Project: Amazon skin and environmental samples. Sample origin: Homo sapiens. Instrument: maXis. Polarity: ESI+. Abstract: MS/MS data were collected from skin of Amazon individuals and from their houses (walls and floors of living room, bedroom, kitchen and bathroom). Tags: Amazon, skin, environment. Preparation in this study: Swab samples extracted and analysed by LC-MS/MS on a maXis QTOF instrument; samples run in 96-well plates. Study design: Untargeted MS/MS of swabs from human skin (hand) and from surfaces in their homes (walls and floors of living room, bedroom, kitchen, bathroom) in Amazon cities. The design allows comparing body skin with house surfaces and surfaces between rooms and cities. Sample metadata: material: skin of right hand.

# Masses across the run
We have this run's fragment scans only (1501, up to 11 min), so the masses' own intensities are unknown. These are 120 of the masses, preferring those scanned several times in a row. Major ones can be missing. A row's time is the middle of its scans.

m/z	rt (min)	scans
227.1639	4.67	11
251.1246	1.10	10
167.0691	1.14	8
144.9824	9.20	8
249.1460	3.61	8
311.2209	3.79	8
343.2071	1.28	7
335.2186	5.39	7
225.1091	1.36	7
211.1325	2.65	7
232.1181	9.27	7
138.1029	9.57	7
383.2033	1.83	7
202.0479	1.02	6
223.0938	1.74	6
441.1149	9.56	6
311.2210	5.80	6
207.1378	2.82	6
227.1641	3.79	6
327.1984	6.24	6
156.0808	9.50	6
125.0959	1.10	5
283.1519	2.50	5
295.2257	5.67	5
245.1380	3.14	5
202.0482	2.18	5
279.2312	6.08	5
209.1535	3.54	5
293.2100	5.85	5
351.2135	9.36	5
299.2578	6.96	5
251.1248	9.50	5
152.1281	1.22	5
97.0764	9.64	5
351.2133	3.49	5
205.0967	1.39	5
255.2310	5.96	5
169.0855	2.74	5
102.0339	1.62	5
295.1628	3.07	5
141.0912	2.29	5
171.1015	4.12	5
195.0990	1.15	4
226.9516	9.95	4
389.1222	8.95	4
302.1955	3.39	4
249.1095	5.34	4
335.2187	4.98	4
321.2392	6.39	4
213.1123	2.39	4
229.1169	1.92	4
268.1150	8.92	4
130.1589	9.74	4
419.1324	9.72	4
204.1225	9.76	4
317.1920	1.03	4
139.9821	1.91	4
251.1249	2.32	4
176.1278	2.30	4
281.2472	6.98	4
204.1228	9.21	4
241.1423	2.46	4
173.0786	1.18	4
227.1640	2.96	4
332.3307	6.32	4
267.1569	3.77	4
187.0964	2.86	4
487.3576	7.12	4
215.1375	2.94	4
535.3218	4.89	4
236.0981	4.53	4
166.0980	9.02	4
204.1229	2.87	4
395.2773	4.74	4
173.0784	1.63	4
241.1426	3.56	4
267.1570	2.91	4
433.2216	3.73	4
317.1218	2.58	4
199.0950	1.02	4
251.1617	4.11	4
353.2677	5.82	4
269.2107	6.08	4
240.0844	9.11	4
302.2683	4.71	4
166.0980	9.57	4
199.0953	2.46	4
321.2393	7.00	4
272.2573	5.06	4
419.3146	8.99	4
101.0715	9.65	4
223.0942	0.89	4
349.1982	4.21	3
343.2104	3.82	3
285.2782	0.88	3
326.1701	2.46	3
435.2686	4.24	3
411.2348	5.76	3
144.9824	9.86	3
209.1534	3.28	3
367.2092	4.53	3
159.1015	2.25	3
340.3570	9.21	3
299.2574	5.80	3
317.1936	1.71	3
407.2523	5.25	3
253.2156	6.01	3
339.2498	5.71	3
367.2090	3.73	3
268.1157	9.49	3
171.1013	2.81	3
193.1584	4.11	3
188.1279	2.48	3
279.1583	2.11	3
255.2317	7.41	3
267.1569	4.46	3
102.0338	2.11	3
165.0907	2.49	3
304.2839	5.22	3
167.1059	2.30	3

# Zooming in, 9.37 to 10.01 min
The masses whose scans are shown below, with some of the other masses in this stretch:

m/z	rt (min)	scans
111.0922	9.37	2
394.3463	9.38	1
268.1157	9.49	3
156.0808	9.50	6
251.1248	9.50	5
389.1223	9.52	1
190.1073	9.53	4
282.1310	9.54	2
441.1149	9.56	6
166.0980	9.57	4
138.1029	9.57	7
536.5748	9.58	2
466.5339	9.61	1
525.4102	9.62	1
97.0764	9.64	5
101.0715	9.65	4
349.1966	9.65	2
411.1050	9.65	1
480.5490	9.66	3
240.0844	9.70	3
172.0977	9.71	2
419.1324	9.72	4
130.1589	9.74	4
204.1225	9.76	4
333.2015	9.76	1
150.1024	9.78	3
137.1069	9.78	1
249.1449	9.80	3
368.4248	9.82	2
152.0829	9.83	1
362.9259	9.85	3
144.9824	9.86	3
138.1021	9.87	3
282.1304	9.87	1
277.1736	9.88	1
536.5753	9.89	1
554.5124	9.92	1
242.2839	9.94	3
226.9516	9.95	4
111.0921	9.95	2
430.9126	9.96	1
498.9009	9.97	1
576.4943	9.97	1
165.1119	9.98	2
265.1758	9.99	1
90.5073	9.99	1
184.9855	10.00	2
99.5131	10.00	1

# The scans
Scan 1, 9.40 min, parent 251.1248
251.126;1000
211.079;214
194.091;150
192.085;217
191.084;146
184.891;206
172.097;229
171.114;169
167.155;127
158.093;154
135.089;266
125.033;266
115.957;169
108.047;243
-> Best ion formula, uncertain: C12H20NaO4+. A better scan would help confirm this.

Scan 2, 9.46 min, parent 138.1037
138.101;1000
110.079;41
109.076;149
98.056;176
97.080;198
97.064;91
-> Best ion formula, uncertain: C7H12N3+. A better scan would help confirm this.

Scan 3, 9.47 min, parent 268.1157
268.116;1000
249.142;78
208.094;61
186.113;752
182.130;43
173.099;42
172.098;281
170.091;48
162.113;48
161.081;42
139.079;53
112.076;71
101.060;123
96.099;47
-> Best ion formula, uncertain: C11H19NNaO5+. Confidence 0.57.
Chance of each structure for C11H19NO5 [M+Na]+: CC(=O)OCCCN(CCOC(C)=O)C(C)=O (in silico): 0.11; CC(=O)OCCN1CCC(O)C1COC(C)=O: 0.04; something else: 0.85
Peak formulas, by exact mass: 268.116 precursor; 208.094 C9H15NNaO3+ (C2H4O2 lost); 186.113 C9H16NO3+ (C2H3NaO2 lost); 162.113 C7H16NO3+ (C4H3NaO2 lost); 161.081 C7H13O4+ (C4H6NNaO lost); 112.076 C6H10NO+ (C5H9NaO4 lost); 101.060 C5H9O2+ (C6H10NNaO3 lost)

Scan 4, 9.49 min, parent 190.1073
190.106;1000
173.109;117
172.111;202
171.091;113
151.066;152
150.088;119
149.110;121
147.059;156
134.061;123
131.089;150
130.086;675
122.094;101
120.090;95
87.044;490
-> Best ion formula, uncertain: C8H16NO4+.

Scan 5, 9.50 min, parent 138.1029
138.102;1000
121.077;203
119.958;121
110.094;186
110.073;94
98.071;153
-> Ion C7H12N3+, likely [M+H]+ of C7H11N3; structure open.

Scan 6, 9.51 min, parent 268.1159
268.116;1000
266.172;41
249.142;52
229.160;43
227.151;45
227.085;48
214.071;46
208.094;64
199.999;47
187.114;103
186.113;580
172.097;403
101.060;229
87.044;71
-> Ion C11H19NNaO5+, likely [M+Na]+ of C11H19NO5; structure open. A better scan would help confirm this. Confidence 0.73.
Peak formulas, by exact mass: 268.116 precursor; 208.094 C9H15NNaO3+ (C2H4O2 lost); 186.113 C9H16NO3+ (C2H3NaO2 lost); 172.097 C8H14NO3+ (C3H5NaO2 lost); 101.060 C5H9O2+ (C6H10NNaO3 lost); 87.044 C4H7O2+ (C7H12NNaO3 lost)

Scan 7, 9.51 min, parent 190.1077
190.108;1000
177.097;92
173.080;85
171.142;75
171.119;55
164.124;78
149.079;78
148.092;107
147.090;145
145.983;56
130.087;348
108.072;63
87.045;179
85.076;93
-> Composition C8H16NO4+; not identified further. Confidence 0.97.
Peak formulas, by exact mass: 190.108 precursor; 173.080 C8H13O4+ (NH3 lost); 130.087 C6H12NO2+ (C2H4O2 lost); 87.045 C4H7O2+ (C4H9NO2 lost)

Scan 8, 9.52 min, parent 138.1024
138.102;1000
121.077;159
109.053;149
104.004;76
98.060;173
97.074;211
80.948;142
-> Best ion formula, uncertain: C7H12N3+.

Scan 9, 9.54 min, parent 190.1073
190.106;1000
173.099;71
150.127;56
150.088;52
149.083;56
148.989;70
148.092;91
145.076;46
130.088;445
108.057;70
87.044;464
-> Composition C8H16NO4+; not identified further.

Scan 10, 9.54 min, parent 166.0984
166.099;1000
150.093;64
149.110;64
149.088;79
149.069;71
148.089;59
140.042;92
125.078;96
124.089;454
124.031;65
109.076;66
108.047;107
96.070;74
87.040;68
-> Mass differences fit H2O to 148.089. Small ions: 109.076 C6H9N2+. Ranked ion formulas (unconfirmed): C8H12N3O+, score 0.28.

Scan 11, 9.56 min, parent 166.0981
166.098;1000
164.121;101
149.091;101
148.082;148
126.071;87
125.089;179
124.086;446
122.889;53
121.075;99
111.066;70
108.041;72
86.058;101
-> Best ion formula, uncertain: C8H12N3O+. A better scan would help confirm this.

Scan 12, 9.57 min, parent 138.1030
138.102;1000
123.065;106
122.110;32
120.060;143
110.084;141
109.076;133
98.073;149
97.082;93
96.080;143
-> Best ion formula, uncertain: C7H12N3+.

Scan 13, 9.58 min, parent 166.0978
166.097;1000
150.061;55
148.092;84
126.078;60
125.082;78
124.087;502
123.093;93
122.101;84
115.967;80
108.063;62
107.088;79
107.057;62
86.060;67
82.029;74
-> Composition C8H12N3O+; not identified further. A better scan would help confirm this.

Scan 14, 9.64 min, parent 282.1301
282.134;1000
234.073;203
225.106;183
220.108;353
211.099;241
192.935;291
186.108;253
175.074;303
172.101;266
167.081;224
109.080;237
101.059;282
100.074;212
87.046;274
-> No annotation.

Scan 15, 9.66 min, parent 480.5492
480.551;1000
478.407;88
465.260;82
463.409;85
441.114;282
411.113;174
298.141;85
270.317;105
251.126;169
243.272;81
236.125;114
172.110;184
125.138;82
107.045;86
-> Best ion formula, uncertain: C33H70N+. A better scan would help confirm this.

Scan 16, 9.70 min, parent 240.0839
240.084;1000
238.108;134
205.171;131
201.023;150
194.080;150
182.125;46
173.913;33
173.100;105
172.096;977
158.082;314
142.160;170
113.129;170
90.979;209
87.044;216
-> Small ions: 158.082 C7H12NO3+, 87.044 C4H7O2+.

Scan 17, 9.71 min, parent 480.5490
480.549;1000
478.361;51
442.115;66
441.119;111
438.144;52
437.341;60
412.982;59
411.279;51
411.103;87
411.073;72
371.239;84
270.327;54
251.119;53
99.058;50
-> Best ion formula, uncertain: C33H70N+. A better scan would help confirm this.

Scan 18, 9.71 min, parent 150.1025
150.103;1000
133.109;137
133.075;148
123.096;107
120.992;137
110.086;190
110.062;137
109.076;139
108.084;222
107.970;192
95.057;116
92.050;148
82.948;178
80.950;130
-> Best ion formula, uncertain: C8H12N3+.

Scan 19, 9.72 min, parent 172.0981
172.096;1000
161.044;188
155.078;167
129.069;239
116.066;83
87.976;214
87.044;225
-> Best ion formula, uncertain: C8H14NO3+. A better scan would help confirm this.

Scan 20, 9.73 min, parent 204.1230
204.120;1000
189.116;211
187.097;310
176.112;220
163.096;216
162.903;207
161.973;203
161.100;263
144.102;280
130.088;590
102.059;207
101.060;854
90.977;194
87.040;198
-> Mass differences fit NH3 to 187.097, C2H4O2 to 144.102. Small ions: 101.060 C5H9O2+.

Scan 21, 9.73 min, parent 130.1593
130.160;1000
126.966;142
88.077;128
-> Best ion formula, uncertain: C8H20N+. A better scan would help confirm this.

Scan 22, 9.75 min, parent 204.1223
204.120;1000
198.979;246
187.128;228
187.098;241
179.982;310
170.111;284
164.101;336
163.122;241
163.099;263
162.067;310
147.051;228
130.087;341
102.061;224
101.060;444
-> Small ions: 130.087 C6H12NO2+, 101.060 C5H9O2+.

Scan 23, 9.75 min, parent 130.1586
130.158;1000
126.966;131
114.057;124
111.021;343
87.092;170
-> Best ion formula, uncertain: C8H20N+. A better scan would help confirm this.

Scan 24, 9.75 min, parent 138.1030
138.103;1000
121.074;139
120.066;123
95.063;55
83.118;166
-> Ion C7H12N3+, likely [M+H]+ of C7H11N3; structure open.

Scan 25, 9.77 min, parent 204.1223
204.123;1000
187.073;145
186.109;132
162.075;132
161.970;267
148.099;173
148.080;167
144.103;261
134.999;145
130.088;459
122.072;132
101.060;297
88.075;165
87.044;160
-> Best ion formula, uncertain: C9H18NO4+.

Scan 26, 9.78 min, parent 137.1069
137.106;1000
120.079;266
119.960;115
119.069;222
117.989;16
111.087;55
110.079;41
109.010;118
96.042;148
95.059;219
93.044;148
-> Mass differences fit NH3 to 120.079, C3H6 to 95.059. Small ions: 93.044 C5H5N2+.

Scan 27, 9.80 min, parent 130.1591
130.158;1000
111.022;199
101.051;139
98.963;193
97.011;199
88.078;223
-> Best ion formula, uncertain: C8H20N+.

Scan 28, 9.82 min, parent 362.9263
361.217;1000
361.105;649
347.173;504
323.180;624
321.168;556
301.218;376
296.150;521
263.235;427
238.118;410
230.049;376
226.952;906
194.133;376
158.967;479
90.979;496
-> Reads as salt cluster ion. A better scan would help confirm this. Confidence 0.72.

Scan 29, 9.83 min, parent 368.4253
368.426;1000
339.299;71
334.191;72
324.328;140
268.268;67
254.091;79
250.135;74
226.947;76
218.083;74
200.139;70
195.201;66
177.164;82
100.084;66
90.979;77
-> Best ion formula, uncertain: C25H54N+.

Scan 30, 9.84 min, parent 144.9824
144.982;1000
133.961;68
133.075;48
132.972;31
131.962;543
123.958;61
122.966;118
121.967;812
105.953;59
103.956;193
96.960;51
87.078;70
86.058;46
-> Reads as inorganic or metal-containing ion. Confidence 0.80.

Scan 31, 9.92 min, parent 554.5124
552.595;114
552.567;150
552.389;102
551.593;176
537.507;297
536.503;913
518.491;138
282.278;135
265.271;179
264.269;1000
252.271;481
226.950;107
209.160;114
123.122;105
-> Probably Cer 34:1;O3, C34H67NO4, as [M+H]+. Confidence 0.74.
Peak formulas, by exact mass: 536.503 C34H66NO3+ (H2O lost); 518.491 C34H64NO2+ (2 H2O lost); 282.278 C18H36NO+; 264.269 C18H34N+

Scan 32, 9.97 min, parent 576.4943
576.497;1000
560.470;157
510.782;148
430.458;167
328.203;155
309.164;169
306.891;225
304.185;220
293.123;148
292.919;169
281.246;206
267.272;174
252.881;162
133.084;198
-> Comes out with scan 31, and together they fit one molecule, C34H67NO4, as [M+H]+ there and [M+Na]+ here. The ion is then C34H67NNaO4+.

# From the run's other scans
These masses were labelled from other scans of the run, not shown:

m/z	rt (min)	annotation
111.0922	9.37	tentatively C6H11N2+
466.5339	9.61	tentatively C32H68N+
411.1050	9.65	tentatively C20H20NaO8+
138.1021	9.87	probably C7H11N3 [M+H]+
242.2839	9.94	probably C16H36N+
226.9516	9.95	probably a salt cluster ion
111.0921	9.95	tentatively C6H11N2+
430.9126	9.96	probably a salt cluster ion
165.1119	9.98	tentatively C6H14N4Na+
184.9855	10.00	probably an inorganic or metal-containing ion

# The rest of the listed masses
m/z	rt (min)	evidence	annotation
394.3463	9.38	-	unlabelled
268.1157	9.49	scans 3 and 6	probably C11H19NO5 [M+Na]+
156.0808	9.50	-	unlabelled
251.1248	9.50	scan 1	tentatively C12H20NaO4+
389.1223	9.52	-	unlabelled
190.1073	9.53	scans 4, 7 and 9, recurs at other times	tentatively C8H16NO4+ (perhaps background, or a peak's tail)
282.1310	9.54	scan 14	unlabelled
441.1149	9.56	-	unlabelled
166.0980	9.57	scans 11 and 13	tentatively C8H12N3O+
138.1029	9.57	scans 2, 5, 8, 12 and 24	probably C7H11N3 [M+H]+
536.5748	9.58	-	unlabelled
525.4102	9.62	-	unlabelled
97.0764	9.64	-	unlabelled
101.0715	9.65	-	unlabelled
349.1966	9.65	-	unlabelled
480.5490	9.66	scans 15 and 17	tentatively C33H70N+
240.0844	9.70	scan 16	unlabelled
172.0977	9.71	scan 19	tentatively C8H14NO3+
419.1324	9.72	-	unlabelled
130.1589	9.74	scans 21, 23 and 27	tentatively C8H20N+
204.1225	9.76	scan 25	tentatively C9H18NO4+
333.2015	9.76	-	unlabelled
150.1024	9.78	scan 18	tentatively C8H12N3+
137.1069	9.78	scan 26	unlabelled
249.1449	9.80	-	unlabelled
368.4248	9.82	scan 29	tentatively C25H54N+
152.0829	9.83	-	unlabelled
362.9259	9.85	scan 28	probably a salt cluster ion
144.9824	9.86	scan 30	probably an inorganic or metal-containing ion
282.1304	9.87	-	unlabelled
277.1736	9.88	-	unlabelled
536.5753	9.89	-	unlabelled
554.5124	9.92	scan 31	likely Cer 34:1;O3, C34H67NO4 [M+H]+
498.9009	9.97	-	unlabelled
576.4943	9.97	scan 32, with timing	probably [M+Na]+ of the molecule that gives 554.5124 (likely Cer 34:1;O3)
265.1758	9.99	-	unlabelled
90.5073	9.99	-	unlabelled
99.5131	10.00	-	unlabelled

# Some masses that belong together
- At 9.92 min, 2 masses probably come from one molecule, likely Cer 34:1;O3 (C34H67NO4): 554.5124 [M+H]+ and 576.4943 [M+Na]+.